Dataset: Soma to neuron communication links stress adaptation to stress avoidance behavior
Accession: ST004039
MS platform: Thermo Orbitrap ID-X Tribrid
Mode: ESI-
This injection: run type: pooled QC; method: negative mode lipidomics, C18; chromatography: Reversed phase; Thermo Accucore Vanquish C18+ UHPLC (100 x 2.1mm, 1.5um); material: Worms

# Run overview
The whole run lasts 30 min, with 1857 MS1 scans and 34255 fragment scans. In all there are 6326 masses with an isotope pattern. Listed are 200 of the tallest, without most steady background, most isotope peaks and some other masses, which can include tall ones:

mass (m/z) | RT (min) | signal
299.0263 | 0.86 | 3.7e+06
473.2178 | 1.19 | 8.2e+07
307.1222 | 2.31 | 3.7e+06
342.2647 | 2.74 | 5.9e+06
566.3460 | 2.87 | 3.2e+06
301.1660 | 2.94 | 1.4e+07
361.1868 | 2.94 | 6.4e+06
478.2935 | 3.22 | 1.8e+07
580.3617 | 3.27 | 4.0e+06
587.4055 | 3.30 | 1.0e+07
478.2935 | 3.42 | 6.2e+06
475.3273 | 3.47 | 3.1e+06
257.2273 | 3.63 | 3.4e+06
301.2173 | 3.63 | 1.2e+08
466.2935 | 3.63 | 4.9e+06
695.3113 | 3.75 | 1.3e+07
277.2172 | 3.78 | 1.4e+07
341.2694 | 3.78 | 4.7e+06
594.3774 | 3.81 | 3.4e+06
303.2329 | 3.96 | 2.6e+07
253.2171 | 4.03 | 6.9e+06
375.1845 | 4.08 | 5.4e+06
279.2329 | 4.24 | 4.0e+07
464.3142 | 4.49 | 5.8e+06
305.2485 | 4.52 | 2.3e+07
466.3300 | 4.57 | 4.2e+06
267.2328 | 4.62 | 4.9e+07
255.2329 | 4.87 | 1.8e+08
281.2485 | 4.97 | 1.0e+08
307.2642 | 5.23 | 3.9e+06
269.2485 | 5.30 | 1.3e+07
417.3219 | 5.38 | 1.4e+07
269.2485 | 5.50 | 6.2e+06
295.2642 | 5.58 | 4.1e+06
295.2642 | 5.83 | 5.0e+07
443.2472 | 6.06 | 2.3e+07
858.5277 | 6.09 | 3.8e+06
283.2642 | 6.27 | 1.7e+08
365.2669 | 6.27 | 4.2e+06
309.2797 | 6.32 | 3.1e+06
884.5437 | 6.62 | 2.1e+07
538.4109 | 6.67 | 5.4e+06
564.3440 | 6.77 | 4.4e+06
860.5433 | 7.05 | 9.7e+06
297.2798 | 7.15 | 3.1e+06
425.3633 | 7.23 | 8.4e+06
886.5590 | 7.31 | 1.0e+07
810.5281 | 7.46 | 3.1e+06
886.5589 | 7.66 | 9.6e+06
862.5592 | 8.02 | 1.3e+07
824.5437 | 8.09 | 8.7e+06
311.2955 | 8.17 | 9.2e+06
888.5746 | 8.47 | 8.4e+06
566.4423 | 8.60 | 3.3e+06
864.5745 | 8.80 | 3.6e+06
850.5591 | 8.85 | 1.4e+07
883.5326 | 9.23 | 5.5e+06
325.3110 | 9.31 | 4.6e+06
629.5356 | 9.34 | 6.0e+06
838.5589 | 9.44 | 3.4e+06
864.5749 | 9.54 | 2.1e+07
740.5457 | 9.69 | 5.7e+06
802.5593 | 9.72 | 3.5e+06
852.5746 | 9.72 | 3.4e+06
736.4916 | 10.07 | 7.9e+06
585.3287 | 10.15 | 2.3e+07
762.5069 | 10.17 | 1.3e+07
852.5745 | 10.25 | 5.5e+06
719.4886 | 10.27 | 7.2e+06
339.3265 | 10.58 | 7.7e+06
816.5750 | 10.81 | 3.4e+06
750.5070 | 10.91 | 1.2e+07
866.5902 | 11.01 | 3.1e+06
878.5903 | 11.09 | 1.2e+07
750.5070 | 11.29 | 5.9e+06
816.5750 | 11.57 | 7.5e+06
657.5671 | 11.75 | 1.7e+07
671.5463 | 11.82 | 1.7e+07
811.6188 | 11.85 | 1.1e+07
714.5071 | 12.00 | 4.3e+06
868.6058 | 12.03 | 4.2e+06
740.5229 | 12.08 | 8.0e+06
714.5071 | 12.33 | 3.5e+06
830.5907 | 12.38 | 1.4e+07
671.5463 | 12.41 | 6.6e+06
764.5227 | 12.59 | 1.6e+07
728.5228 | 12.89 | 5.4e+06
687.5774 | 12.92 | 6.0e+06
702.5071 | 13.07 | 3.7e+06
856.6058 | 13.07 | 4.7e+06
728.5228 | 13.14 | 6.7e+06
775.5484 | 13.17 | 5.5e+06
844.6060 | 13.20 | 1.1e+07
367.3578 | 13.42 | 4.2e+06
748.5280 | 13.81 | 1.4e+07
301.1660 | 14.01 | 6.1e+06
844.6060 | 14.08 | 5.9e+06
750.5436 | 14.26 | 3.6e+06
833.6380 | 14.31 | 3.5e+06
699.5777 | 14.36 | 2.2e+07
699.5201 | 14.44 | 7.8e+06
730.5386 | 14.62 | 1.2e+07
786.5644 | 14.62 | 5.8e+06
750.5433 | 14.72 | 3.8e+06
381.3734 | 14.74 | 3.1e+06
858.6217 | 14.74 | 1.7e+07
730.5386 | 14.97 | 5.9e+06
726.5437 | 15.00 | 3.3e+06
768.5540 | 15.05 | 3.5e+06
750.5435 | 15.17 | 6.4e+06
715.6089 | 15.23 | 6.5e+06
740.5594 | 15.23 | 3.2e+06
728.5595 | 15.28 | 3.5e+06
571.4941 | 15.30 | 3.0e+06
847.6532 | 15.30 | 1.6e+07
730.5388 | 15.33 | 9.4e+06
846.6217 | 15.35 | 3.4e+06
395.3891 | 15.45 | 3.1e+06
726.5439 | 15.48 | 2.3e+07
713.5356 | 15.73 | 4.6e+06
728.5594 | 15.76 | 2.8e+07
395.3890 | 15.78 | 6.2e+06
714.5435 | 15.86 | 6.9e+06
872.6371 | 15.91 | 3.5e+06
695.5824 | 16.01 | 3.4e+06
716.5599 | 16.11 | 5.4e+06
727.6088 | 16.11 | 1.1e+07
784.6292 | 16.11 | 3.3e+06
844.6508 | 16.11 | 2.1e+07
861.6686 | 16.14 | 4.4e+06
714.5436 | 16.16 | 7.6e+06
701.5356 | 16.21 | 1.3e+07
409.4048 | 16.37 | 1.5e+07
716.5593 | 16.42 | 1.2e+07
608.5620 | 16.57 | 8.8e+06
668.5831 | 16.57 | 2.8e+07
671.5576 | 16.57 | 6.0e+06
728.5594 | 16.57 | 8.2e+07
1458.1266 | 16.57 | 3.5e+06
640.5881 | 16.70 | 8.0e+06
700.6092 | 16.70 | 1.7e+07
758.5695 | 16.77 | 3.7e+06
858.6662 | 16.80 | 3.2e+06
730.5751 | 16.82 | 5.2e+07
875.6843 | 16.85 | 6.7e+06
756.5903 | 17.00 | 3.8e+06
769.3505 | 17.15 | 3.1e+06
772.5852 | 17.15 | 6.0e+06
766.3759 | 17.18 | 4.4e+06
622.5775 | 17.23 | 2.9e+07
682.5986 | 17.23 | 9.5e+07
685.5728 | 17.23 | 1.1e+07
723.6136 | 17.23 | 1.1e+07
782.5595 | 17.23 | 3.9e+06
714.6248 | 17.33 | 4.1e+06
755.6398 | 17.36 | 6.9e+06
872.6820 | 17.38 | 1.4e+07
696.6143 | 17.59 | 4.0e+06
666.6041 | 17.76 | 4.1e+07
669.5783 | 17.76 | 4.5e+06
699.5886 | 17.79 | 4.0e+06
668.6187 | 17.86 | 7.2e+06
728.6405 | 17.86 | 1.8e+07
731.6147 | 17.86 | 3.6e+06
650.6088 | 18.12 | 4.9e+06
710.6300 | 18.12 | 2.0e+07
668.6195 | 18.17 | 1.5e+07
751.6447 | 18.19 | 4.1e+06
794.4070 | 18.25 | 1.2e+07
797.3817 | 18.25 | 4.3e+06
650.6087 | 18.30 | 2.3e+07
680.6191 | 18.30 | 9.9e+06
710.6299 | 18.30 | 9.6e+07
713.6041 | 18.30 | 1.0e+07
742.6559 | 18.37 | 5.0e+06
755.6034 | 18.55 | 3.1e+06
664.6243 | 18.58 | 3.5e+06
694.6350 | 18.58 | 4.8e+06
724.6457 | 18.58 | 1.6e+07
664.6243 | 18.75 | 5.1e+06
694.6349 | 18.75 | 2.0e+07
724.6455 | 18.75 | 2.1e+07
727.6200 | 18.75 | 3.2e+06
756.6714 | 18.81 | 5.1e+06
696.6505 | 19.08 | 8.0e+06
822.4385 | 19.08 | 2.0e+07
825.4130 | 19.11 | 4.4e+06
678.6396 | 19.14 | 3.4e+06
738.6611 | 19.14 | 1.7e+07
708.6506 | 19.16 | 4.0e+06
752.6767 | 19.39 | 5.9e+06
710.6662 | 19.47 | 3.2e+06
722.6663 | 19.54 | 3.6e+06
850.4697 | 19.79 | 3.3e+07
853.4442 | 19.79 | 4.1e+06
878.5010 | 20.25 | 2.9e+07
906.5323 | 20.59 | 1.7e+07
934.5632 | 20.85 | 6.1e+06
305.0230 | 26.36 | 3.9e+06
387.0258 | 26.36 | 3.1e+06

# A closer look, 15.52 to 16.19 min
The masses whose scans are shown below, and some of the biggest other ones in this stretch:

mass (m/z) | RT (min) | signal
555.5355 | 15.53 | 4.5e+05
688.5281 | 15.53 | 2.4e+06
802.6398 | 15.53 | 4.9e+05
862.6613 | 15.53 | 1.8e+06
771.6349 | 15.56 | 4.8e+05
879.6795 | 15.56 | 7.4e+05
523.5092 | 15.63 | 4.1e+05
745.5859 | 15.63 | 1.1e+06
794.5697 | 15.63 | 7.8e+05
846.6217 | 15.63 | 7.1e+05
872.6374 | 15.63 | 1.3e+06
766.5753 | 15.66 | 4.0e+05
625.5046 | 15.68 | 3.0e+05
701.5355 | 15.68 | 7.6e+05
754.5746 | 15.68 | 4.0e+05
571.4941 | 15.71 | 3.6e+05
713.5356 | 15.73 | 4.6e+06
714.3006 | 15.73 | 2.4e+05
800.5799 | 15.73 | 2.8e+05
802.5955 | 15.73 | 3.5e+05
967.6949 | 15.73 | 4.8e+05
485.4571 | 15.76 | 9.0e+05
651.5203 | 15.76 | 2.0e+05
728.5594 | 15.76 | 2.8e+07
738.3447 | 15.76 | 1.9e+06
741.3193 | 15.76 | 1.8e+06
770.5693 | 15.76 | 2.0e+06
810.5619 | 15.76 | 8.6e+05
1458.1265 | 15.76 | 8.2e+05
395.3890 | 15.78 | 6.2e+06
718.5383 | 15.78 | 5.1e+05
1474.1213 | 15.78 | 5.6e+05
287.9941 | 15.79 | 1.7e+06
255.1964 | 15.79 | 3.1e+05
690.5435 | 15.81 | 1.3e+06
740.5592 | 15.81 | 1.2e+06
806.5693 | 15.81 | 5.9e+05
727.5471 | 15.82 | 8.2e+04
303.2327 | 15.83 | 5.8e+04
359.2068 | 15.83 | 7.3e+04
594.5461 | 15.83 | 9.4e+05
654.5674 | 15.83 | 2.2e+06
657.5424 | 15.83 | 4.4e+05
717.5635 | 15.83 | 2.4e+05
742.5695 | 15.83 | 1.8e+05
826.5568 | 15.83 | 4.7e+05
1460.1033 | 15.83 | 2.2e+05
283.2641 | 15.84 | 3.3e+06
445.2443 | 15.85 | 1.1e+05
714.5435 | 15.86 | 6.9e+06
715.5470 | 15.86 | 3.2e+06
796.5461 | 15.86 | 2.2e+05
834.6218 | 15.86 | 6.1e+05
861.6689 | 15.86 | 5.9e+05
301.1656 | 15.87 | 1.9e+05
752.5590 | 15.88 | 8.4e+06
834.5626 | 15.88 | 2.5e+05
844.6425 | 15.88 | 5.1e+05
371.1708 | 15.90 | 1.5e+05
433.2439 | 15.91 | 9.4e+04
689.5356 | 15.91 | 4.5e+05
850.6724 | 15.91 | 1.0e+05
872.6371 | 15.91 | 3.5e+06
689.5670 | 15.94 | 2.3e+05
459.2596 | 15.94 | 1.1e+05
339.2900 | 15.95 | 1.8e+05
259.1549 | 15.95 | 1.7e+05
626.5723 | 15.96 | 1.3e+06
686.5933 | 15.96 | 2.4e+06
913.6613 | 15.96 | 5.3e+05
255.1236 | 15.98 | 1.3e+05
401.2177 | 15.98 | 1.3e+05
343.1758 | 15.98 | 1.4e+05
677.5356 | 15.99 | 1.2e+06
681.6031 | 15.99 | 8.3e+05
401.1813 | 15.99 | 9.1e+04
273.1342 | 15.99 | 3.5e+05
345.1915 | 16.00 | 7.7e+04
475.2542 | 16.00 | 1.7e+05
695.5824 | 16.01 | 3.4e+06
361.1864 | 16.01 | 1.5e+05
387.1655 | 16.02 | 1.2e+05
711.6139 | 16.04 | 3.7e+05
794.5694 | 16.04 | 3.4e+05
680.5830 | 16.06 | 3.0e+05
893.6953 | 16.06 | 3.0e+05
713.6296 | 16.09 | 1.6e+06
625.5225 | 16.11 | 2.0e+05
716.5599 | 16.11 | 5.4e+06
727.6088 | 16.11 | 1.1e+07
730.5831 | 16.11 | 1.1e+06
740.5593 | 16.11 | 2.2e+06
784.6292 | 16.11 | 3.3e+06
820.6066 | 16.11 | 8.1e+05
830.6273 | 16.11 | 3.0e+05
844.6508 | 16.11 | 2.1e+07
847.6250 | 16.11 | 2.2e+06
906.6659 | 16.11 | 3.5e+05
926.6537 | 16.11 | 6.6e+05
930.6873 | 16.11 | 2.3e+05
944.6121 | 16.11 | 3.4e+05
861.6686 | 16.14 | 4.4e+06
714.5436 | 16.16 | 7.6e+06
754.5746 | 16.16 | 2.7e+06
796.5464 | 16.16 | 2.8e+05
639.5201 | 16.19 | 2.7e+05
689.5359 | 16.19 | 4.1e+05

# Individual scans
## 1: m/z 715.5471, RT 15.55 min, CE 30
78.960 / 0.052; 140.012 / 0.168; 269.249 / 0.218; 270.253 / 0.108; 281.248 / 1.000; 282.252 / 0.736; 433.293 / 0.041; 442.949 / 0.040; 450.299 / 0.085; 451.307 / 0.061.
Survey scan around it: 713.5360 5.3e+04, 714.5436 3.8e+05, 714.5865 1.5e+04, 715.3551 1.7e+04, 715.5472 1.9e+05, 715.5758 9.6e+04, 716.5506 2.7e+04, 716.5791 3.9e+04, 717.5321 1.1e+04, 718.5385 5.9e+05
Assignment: Tentative composition C40H77NO7P-.

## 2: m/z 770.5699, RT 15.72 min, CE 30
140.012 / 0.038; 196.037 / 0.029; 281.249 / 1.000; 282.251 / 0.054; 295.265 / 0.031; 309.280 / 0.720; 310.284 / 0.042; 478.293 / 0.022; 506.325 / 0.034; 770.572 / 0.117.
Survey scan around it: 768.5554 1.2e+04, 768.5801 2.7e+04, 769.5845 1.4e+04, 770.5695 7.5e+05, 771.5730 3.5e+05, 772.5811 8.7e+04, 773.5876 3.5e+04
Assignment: Fragments are those of a phosphatidylethanolamine. Mass fits PE 18:1_20:1, C43H82NO8P, as [M-H]-. Chain lengths come from the fragments; sn-positions and double-bond positions are open.
Annotated peaks: m/z 281.249 C18H33O2- | m/z 309.280 C20H37O2- | m/z 770.572 precursor

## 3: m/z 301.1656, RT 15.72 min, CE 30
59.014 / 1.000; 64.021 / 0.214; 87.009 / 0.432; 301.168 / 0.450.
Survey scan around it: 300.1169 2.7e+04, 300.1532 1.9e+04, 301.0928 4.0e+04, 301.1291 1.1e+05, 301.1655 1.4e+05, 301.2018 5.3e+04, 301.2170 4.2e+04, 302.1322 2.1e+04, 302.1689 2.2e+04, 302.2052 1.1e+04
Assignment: Tentative composition C15H25O6-. The spectrum may be mixed.
Annotated peaks: m/z 59.014 C2H3O2- | m/z 87.009 C3H3O3- | m/z 301.168 precursor

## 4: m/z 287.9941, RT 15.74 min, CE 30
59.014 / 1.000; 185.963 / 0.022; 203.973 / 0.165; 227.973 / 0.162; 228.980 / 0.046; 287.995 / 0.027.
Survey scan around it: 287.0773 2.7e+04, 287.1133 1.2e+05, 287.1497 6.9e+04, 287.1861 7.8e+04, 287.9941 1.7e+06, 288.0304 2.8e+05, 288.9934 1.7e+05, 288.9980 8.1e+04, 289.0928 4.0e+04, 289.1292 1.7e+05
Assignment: Losses from the precursor: C2H4O2 to 227.973. Candidate ion formulas, none certain: C8H8N3O5P2-, score 0.67. The first would be C8H9N3O5P2 as [M-H]-. If C8H8N3O5P2-: fragment formulas: 227.973 C6H4N3O3P2-, 203.973 C4H4N3O3P2-, 59.014 C2H3O2-. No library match.

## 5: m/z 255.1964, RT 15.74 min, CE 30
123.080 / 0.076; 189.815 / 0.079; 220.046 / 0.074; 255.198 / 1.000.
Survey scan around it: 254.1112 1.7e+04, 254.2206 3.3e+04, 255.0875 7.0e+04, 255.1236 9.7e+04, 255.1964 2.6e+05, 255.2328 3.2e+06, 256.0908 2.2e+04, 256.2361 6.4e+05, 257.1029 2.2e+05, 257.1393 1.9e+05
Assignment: Ion formula C15H27O3-; adduct and structure open. This scan alone may not settle the call. The spectrum may be mixed.

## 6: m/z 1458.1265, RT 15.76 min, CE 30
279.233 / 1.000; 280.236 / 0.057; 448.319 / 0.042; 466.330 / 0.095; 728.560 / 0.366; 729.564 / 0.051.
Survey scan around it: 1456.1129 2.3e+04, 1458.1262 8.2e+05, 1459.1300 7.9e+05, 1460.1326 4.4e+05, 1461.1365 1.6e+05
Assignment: Ion formula C82H159N2O14P2-; adduct and structure open. Class: Glycerophospholipids. Another ion of the same compound would help confirm this.
Annotated peaks: m/z 279.233 C18H31O2- | m/z 448.319 C23H47NO5P- | m/z 466.330 C23H49NO6P-

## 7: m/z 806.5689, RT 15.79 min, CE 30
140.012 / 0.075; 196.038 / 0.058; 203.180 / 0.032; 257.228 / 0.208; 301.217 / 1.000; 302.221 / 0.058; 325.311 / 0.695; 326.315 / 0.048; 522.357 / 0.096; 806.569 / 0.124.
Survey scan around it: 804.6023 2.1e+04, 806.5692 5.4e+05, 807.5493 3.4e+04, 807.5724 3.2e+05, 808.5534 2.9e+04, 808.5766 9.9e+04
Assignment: The fragments point to phosphatidylethanolamine: PE 20:5_21:0, C46H82NO8P, [M-H]-.
Annotated peaks: m/z 140.012 C2H7NO4P- | m/z 196.038 C5H11NO5P- | m/z 257.228 C19H29- | m/z 301.217 C20H29O2- | m/z 325.311 C21H41O2- | m/z 522.357 C26H53NO7P- | m/z 806.569 precursor

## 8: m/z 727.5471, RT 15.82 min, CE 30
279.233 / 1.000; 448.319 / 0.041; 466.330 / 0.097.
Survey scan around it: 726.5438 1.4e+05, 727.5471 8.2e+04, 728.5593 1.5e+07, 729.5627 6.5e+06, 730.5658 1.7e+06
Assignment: Tentatively the lipid PE O-36:3 (C41H78NO7P, [M-H]-). The selected precursor is its M+1 isotope peak.

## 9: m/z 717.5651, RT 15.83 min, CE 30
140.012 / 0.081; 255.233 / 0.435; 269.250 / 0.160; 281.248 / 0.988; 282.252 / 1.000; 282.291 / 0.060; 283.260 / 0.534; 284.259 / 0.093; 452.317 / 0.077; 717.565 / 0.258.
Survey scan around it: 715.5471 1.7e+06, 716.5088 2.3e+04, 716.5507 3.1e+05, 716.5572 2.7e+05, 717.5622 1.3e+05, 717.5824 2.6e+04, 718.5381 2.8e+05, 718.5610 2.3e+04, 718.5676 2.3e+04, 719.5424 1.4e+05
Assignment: Ion formula C40H79NO7P-; adduct and structure open. The selected precursor is its M+1 isotope peak.

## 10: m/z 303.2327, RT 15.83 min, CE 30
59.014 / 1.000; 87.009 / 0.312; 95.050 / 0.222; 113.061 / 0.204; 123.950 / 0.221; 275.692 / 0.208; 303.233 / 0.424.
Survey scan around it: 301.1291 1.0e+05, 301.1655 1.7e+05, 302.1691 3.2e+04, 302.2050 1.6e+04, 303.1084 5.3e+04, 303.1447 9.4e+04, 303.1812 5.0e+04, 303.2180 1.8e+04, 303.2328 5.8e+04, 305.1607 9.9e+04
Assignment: Ion formula C20H31O2-; adduct and structure open. May be an in-source fragment.
Annotated peaks: m/z 59.014 C2H3O2- | m/z 95.050 C6H7O- | m/z 113.061 C6H9O2- | m/z 303.233 precursor

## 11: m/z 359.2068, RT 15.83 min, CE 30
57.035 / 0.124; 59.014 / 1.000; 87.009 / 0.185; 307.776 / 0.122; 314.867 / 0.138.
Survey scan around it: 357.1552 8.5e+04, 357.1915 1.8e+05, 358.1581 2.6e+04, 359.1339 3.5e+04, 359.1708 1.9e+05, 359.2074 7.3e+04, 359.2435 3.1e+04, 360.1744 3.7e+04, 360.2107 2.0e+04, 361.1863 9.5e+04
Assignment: Tentative composition C18H31O7-. The spectrum may be mixed.
Annotated peaks: m/z 57.035 C3H5O- | m/z 59.014 C2H3O2- | m/z 87.009 C3H3O3-

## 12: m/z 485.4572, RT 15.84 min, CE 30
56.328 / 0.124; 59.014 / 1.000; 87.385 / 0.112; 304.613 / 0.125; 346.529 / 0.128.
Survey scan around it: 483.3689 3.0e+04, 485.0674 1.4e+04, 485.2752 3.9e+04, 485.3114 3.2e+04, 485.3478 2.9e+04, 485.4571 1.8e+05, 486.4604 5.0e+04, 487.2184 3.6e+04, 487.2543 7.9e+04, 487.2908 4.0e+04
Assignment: Tentative composition C30H61O4-. This scan alone may not settle the call.
Annotated peaks: m/z 59.014 C2H3O2-

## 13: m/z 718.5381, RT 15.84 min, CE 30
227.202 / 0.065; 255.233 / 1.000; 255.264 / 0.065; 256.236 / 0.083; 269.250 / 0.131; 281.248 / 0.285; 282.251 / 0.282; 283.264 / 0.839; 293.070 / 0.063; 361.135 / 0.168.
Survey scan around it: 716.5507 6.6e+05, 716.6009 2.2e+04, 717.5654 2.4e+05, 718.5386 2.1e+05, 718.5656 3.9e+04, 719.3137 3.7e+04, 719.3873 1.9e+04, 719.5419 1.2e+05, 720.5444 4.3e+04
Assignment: Ion formula C39H77NO8P-; adduct and structure open. Class: Glycerophospholipids.
Annotated peaks: m/z 227.202 C14H27O2- | m/z 255.233 C16H31O2- | m/z 269.250 C17H33O2- | m/z 281.248 C18H33O2- | m/z 283.264 C18H35O2-

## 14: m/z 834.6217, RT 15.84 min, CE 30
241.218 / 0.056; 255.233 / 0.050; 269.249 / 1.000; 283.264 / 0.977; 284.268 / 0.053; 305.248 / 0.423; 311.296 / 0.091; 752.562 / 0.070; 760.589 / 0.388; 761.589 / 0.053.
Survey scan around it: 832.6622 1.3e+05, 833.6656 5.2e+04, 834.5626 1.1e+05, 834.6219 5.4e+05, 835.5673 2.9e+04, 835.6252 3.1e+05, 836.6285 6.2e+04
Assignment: PC 17:0_18:0, C43H86NO8P, [M+CH3COO]-; phosphatidylcholine by its class-specific fragments.
Annotated peaks: m/z 241.218 C15H29O2- | m/z 255.233 C16H31O2- | m/z 269.249 C17H33O2- | m/z 283.264 C18H35O2- | m/z 305.248 C20H33O2- | m/z 311.296 C20H39O2- | m/z 752.562 C43H79NO7P-

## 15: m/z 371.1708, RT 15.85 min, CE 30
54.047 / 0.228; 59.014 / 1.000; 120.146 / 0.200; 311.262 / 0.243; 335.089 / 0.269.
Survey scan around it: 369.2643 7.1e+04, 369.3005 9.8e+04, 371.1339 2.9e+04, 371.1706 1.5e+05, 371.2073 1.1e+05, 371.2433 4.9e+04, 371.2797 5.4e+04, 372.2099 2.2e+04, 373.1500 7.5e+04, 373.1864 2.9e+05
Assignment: Tentative composition C18H27O8-. The spectrum may be mixed.
Annotated peaks: m/z 59.014 C2H3O2-

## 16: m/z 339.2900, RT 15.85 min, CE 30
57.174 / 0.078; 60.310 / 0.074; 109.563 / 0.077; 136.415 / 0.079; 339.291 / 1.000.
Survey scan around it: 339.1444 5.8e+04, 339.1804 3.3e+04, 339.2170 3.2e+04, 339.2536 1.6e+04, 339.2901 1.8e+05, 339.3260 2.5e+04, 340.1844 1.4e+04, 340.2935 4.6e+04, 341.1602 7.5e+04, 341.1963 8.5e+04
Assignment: Tentative composition C21H39O3-. This scan alone may not settle the call.

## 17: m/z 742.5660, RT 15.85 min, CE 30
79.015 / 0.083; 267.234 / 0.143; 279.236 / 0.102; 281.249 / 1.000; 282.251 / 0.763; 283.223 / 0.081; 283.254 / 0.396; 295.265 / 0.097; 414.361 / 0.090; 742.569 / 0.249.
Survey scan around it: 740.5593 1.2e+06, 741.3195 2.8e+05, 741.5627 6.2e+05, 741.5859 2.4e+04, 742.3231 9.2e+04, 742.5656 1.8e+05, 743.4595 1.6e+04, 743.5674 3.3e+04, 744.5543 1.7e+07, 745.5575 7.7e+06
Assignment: Tentative composition C42H79NO7P-. The selected precursor is its M+2 isotope peak.

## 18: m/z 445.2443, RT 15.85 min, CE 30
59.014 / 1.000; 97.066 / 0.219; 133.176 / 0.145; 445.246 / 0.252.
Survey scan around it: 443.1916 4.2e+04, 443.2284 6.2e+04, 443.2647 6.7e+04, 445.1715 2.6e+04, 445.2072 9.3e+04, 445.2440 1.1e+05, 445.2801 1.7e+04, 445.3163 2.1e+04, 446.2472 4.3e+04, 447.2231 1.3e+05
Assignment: Tentative composition C22H37O9-. This scan alone may not settle the call. The spectrum may be mixed.
Annotated peaks: m/z 59.014 C2H3O2- | m/z 97.066 C6H9O- | m/z 445.246 precursor

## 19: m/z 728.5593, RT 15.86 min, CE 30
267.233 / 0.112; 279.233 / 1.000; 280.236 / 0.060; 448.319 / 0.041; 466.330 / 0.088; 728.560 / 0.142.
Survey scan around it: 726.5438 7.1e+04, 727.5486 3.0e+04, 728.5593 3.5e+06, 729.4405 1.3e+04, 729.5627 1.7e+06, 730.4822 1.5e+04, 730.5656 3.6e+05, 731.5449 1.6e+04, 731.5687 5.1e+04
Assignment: Ion formula C41H79NO7P-; adduct and structure open. Class: Glycerophospholipids.
Annotated peaks: m/z 267.233 C17H31O2- | m/z 279.233 C18H31O2- | m/z 448.319 C23H47NO5P- | m/z 466.330 C23H49NO6P- | m/z 728.560 precursor

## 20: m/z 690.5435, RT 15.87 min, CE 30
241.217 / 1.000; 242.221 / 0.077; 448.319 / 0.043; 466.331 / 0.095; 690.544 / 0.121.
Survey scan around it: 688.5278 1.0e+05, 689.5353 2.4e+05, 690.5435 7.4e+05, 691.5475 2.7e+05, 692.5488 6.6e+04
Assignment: Ion formula C38H77NO7P-; adduct and structure open. Class: Glycerophospholipids.
Annotated peaks: m/z 241.217 C15H29O2- | m/z 448.319 C23H47NO5P- | m/z 466.331 C23H49NO6P- | m/z 690.544 precursor

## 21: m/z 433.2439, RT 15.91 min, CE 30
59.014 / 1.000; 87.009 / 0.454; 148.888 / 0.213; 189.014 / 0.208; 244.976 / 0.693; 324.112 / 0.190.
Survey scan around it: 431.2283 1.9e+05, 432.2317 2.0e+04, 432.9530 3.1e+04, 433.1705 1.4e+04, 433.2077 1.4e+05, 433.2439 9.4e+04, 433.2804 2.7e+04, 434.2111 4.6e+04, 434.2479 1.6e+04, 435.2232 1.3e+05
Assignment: Ion formula C21H37O9-; adduct and structure open. Another ion of the same compound would help confirm this.
Annotated peaks: m/z 59.014 C2H3O2- | m/z 87.009 C3H3O3-

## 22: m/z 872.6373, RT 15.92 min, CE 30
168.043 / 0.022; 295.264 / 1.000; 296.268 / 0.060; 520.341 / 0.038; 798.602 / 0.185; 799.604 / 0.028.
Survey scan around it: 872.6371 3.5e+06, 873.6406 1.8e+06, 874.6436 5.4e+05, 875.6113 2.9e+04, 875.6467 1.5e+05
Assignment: phosphatidylcholine; PC 19:1_19:1; C46H88NO8P; [M+CH3COO]-. Chain lengths come from the fragments; sn-positions and double-bond positions are open.
Annotated peaks: m/z 295.264 C19H35O2- | m/z 798.602 C45H85NO8P- loss of C3H6O2

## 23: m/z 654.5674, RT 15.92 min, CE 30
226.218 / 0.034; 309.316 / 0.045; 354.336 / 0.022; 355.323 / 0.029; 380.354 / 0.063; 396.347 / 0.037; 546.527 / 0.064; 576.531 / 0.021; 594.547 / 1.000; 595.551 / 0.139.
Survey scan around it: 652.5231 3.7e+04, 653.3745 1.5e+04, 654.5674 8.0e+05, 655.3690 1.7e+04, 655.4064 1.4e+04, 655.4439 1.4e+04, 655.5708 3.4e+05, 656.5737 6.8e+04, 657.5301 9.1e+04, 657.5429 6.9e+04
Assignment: Ion formula C39H76NO6-; adduct and structure open.
Annotated peaks: m/z 309.316 C21H41O- | m/z 380.354 C24H46NO2- | m/z 546.527 C36H68NO2- | m/z 594.547 C37H72NO4- loss of C2H4O2

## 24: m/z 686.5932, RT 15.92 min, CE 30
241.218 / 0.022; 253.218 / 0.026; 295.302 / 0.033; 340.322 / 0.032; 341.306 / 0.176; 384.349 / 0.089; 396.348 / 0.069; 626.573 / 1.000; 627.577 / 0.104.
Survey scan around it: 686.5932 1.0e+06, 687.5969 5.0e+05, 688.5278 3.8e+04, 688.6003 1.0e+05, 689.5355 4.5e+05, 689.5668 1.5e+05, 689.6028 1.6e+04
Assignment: Ion formula C40H80NO7-; adduct and structure open. Class: Sphingolipids.
Annotated peaks: m/z 341.306 C21H41O3- | m/z 384.349 C23H46NO3- | m/z 396.348 C24H46NO3- | m/z 626.573 C38H76NO5- loss of C2H4O2

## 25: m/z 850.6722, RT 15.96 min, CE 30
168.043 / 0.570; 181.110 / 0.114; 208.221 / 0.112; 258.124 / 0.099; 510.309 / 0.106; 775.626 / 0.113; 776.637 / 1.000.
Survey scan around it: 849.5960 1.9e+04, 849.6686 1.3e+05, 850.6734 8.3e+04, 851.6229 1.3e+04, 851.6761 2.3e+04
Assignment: Tentative composition C46H94N2O9P-. The selected precursor is its M+1 isotope peak.

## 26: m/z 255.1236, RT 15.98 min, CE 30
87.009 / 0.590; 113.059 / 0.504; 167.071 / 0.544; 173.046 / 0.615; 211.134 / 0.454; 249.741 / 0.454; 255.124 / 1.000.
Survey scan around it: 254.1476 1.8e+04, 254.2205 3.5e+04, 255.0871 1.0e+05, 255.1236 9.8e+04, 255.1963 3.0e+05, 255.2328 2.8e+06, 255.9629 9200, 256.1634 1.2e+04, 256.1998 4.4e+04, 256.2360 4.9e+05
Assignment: Ion formula C13H19O5-; adduct and structure open.
Annotated peaks: m/z 87.009 C3H3O3- | m/z 167.071 C9H11O3- loss of C4H8O2 | m/z 173.046 C7H9O5- loss of C6H10 | m/z 211.134 C12H19O3- loss of CO2 | m/z 255.124 precursor

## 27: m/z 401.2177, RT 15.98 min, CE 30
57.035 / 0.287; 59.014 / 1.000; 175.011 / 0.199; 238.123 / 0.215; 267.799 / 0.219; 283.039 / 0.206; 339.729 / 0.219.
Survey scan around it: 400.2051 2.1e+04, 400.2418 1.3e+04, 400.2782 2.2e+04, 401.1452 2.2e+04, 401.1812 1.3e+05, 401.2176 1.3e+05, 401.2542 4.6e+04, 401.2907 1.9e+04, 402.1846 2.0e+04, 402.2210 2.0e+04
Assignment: Ion formula C20H33O8-; adduct and structure open.
Annotated peaks: m/z 57.035 C3H5O- | m/z 59.014 C2H3O2-

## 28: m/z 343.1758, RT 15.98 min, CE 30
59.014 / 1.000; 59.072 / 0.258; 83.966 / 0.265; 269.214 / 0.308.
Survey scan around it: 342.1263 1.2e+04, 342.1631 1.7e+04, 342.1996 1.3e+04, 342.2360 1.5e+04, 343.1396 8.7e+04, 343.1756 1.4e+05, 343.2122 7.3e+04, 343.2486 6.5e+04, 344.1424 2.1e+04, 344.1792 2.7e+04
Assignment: Ion formula C17H27O7-; adduct and structure open.
Annotated peaks: m/z 59.014 C2H3O2-

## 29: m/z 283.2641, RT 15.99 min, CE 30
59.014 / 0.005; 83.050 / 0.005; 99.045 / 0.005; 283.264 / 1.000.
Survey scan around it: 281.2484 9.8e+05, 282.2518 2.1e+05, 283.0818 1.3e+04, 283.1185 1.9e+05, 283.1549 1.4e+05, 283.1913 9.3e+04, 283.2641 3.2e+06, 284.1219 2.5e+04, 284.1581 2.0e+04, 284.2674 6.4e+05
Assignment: Ion formula C18H35O2-; adduct and structure open. May be an in-source fragment.
Annotated peaks: m/z 59.014 C2H3O2- | m/z 83.050 C5H7O- | m/z 99.045 C5H7O2- | m/z 283.264 precursor

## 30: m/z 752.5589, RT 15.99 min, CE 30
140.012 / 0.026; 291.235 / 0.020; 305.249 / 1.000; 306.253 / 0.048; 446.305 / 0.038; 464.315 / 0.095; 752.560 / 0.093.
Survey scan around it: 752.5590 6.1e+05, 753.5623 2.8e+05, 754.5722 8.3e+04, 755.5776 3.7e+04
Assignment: C43H79NO7P-; most likely C43H80NO7P as [M-H]-. No structure assigned. Class: Glycerophospholipids.
Annotated peaks: m/z 305.249 C20H33O2- | m/z 464.315 C23H47NO6P- | m/z 752.560 precursor

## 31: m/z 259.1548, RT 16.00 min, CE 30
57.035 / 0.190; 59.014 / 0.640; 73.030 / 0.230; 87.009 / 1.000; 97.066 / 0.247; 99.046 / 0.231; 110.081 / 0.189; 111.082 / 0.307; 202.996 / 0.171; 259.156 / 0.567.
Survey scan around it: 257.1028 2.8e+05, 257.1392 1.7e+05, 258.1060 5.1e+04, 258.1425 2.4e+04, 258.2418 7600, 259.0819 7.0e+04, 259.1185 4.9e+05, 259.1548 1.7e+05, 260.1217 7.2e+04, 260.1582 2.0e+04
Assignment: Ion formula C13H23O5-; adduct and structure open.
Annotated peaks: m/z 57.035 C3H5O- | m/z 59.014 C2H3O2- | m/z 73.030 C3H5O2- | m/z 87.009 C3H3O3- | m/z 97.066 C6H9O- | m/z 99.046 C5H7O2- | m/z 111.082 C7H11O- | m/z 259.156 precursor

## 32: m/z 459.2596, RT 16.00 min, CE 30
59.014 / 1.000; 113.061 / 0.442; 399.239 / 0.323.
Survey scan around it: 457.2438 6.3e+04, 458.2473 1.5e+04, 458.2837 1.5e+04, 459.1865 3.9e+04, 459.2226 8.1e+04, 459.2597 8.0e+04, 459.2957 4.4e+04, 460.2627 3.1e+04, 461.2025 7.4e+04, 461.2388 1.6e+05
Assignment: Ion formula C23H39O9-; adduct and structure open.
Annotated peaks: m/z 59.014 C2H3O2- | m/z 113.061 C6H9O2- | m/z 399.239 C21H35O7- loss of C2H4O2

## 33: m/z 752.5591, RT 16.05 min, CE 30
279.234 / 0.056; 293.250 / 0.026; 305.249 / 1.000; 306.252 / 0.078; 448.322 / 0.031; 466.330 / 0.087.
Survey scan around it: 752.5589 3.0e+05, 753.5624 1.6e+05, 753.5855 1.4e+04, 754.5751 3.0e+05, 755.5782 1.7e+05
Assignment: C43H79NO7P-; most likely C43H80NO7P as [M-H]-. No structure assigned. Class: Glycerophospholipids.
Annotated peaks: m/z 279.234 C18H31O2- | m/z 305.249 C20H33O2- | m/z 466.330 C23H49NO6P-

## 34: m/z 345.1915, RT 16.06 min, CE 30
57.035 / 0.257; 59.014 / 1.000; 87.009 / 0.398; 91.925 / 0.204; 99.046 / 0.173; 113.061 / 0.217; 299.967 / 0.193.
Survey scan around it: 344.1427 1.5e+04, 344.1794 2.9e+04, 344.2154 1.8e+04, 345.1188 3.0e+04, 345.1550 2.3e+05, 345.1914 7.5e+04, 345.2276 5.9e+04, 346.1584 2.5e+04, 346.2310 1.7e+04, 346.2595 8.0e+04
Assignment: Ion formula C17H29O7-; adduct and structure open.
Annotated peaks: m/z 57.035 C3H5O- | m/z 59.014 C2H3O2- | m/z 87.009 C3H3O3- | m/z 99.046 C5H7O2- | m/z 113.061 C6H9O2-

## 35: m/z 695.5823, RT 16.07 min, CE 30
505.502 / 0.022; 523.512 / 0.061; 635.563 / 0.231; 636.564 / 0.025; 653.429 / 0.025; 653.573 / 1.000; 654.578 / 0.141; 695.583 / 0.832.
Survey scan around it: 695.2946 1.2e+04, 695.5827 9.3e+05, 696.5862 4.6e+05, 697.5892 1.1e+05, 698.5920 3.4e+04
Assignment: Ion formula C42H79O7-; adduct and structure open.
Annotated peaks: m/z 635.563 C40H75O5- loss of C2H4O2 | m/z 653.573 C40H77O6- loss of C2H2O | m/z 695.583 precursor

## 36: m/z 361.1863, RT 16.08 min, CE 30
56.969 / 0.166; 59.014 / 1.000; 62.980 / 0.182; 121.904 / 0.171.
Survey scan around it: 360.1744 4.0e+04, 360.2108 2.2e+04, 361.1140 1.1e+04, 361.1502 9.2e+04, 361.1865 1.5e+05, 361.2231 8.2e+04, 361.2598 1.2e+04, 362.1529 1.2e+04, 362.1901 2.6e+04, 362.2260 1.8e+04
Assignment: Ion formula C17H29O8-; adduct and structure open.
Annotated peaks: m/z 59.014 C2H3O2-

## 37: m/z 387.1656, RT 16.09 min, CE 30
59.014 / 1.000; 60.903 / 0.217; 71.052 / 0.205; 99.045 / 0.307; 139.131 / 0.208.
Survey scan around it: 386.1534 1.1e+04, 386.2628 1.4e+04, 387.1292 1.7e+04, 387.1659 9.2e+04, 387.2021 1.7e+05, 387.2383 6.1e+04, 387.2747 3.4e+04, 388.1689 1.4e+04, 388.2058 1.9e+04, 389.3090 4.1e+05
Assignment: Ion formula C18H27O9-; adduct and structure open.
Annotated peaks: m/z 59.014 C2H3O2- | m/z 99.045 C5H7O2-

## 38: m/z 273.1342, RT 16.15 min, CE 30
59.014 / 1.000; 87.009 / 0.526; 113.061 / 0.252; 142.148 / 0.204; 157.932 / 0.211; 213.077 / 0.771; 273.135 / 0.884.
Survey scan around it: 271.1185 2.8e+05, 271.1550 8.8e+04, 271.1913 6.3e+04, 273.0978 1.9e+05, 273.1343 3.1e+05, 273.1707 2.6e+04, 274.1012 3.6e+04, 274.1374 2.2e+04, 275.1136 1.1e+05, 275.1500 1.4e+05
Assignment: Ion formula C13H21O6-; adduct and structure open.
Annotated peaks: m/z 59.014 C2H3O2- | m/z 87.009 C3H3O3- | m/z 113.061 C6H9O2- | m/z 213.077 C10H13O5- loss of C3H8O | m/z 273.135 precursor

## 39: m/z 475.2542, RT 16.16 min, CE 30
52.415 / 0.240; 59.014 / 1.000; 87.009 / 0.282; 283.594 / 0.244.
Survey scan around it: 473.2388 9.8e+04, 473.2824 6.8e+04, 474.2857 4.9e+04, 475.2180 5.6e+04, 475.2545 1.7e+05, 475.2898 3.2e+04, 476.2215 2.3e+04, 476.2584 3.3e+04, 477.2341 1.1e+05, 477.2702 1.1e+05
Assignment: Ion formula C23H39O10-; adduct and structure open.
Annotated peaks: m/z 59.014 C2H3O2- | m/z 87.009 C3H3O3-

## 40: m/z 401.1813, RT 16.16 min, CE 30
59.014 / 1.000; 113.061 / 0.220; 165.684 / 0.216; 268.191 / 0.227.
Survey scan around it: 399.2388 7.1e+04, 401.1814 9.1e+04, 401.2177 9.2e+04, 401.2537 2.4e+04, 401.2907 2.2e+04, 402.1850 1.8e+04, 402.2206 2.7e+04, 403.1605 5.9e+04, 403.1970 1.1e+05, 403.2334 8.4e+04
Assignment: Tentative composition C19H29O9-. The spectrum may be mixed.
Annotated peaks: m/z 59.014 C2H3O2- | m/z 113.061 C6H9O2-

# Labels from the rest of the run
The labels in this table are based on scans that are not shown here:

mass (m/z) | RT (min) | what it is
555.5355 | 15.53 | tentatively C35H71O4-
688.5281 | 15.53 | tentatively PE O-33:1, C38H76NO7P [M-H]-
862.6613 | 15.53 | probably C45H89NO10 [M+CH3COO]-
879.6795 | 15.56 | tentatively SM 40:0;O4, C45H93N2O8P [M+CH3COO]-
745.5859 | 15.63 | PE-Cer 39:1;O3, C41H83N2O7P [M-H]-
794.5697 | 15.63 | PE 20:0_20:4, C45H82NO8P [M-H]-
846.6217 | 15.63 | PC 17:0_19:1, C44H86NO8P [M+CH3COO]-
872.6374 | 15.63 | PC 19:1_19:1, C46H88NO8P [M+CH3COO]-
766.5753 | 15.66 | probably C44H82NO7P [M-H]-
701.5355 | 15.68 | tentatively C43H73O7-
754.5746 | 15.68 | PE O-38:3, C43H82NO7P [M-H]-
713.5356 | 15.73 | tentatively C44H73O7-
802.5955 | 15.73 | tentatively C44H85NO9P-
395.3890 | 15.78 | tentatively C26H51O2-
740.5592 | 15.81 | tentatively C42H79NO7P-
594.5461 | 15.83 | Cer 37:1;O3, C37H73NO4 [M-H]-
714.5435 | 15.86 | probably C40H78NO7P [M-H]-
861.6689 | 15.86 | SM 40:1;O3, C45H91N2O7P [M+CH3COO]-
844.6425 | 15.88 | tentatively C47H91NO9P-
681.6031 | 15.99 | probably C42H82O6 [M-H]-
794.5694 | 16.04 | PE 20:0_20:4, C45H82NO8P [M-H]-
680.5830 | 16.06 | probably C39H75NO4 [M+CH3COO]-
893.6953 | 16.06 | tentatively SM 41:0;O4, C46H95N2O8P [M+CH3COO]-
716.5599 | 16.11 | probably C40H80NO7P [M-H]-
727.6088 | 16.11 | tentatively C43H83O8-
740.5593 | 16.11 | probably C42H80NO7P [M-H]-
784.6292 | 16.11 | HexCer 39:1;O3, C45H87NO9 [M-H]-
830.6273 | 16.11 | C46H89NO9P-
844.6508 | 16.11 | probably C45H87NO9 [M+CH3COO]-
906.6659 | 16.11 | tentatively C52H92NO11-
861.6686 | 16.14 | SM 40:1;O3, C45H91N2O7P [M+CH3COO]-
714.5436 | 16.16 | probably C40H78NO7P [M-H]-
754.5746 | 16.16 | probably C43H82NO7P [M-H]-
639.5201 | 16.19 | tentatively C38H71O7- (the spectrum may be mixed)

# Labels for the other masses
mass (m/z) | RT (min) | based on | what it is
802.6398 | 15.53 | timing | probably [M-H]- of the molecule that gives 862.6613 (C45H89NO10)
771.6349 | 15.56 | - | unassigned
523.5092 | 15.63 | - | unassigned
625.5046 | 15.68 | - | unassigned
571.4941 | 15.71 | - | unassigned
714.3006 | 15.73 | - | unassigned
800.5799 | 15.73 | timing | probably [M+HCOO]- of the molecule that gives 754.5746 (PE O-38:3)
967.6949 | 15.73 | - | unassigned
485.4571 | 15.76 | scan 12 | tentatively C30H61O4-
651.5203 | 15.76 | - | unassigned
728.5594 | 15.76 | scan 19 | C41H79NO7P-, which with 810.5619 and 1458.1265 fits [M-H]- of C41H80NO7P
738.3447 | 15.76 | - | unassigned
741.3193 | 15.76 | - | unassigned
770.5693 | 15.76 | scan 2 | PE 18:1_20:1, C43H82NO8P [M-H]-
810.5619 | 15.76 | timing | probably [M-H+CH3COONa]- of the molecule that gives 728.5594 (C41H80NO7P)
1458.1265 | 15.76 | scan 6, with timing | probably [2M-H]- of the molecule that gives 728.5594 (C41H80NO7P)
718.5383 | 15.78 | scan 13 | C39H77NO8P-
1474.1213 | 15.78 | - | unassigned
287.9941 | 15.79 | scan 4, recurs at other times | unassigned (perhaps background, or a peak's tail)
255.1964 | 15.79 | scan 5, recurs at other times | probably C15H27O3- (the spectrum may be mixed) (perhaps background, or a peak's tail)
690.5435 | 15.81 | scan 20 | C38H77NO7P-
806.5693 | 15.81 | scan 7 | PE 20:5_21:0, C46H82NO8P [M-H]-
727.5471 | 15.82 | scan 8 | perhaps an isotope peak of C41H77NO7P-
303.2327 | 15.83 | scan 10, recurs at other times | C20H31O2- (perhaps background, or a peak's tail)
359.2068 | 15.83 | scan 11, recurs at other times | tentatively C18H31O7- (the spectrum may be mixed) (perhaps background, or a peak's tail)
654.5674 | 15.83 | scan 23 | C39H76NO6-
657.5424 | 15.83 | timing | probably [M+NO3]- of the molecule that gives 594.5461 (Cer 37:1;O3)
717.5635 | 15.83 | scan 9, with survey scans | probably an isotope peak of 714.5435
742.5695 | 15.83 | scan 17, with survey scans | probably an isotope peak of 740.5592
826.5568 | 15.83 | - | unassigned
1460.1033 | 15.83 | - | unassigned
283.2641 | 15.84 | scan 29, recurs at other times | C18H35O2- (perhaps background, or a peak's tail)
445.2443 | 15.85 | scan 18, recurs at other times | tentatively C22H37O9- (the spectrum may be mixed) (perhaps background, or a peak's tail)
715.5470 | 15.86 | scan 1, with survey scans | probably an isotope peak of 714.5435
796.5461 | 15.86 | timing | probably [M-H+CH3COONa]- of the molecule that gives 714.5435 (C40H78NO7P)
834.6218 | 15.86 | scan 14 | PC 17:0_18:0, C43H86NO8P [M+CH3COO]-
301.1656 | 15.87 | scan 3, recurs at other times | tentatively C15H25O6- (the spectrum may be mixed) (perhaps background, or a peak's tail)
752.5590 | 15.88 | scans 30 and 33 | probably C43H80NO7P [M-H]-
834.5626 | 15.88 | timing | probably [M-H+CH3COONa]- of the molecule that gives 752.5590 (C43H80NO7P)
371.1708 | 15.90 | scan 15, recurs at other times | tentatively C18H27O8- (the spectrum may be mixed) (perhaps background, or a peak's tail)
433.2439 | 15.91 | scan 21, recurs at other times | probably C21H37O9- (perhaps background, or a peak's tail)
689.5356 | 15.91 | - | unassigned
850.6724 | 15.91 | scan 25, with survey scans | probably an isotope peak of 849.6688
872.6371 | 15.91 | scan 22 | PC 19:1_19:1, C46H88NO8P [M+CH3COO]-
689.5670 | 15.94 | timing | probably [M+NO3]- of the molecule that gives 686.5933 (C38H77NO5)
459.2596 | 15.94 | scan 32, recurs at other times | C23H39O9- (perhaps background, or a peak's tail)
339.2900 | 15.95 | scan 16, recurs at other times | tentatively C21H39O3- (perhaps background, or a peak's tail)
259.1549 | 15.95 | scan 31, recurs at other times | C13H23O5- (perhaps background, or a peak's tail)
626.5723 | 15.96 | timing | probably [M-H]- of the molecule that gives 686.5933 (C38H77NO5)
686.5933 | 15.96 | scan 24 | C40H80NO7-, which with 626.5723 and 689.5670 fits [M+CH3COO]- of C38H77NO5
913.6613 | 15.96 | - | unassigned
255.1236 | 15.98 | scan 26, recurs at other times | C13H19O5- (perhaps background, or a peak's tail)
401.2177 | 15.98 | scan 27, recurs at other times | C20H33O8- (perhaps background, or a peak's tail)
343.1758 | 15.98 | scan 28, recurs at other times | C17H27O7- (perhaps background, or a peak's tail)
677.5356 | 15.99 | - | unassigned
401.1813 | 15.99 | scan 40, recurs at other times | tentatively C19H29O9- (the spectrum may be mixed) (perhaps background, or a peak's tail)
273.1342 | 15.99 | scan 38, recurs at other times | C13H21O6- (perhaps background, or a peak's tail)
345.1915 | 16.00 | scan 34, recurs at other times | C17H29O7- (perhaps background, or a peak's tail)
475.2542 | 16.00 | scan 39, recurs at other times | C23H39O10- (perhaps background, or a peak's tail)
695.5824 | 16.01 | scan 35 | C42H79O7-
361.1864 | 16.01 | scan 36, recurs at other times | C17H29O8- (perhaps background, or a peak's tail)
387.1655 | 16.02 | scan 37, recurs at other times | C18H27O9- (perhaps background, or a peak's tail)
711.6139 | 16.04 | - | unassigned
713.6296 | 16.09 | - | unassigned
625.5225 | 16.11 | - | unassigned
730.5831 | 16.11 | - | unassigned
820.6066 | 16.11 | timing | probably [M+Cl]- of the molecule that gives 784.6292 (HexCer 39:1;O3)
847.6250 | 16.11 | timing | probably [M+NO3]- of the molecule that gives 784.6292 (HexCer 39:1;O3)
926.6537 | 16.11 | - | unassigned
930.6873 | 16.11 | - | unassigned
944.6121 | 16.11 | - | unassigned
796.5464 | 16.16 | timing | probably [M-H+CH3COONa]- of the molecule that gives 714.5436 (C40H78NO7P)
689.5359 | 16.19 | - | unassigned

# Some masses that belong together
- At 15.53 min, 2 masses probably come from one molecule, C45H89NO10: 862.6613 [M+CH3COO]- and 802.6398 [M-H]-.
- At 15.68 min, 2 masses probably come from one molecule, PE O-38:3 (C43H82NO7P): 754.5746 [M-H]- and 800.5799 [M+HCOO]-.
- At 15.76 min, 3 masses probably come from one molecule, C41H80NO7P: 728.5594 [M-H]-, 810.5619 [M-H+CH3COONa]- and 1458.1265 [2M-H]-.
- At 15.83 min, 2 masses probably come from one molecule, Cer 37:1;O3 (C37H73NO4): 594.5461 [M-H]- and 657.5424 [M+NO3]-.
- At 15.86 min, 2 masses probably come from one molecule, C40H78NO7P: 714.5435 [M-H]- and 796.5461 [M-H+CH3COONa]-.
- At 15.88 min, 2 masses probably come from one molecule, C43H80NO7P: 752.5590 [M-H]- and 834.5626 [M-H+CH3COONa]-.
- At 15.96 min, 3 masses probably come from one molecule, C38H77NO5: 686.5933 [M+CH3COO]-, 626.5723 [M-H]- and 689.5670 [M+NO3]-.
- At 16.11 min, 3 masses probably come from one molecule, HexCer 39:1;O3 (C45H87NO9): 784.6292 [M-H]-, 820.6066 [M+Cl]- and 847.6250 [M+NO3]-.
- At 16.16 min, 2 masses probably come from one molecule, C40H78NO7P: 714.5436 [M-H]- and 796.5464 [M-H+CH3COONa]-.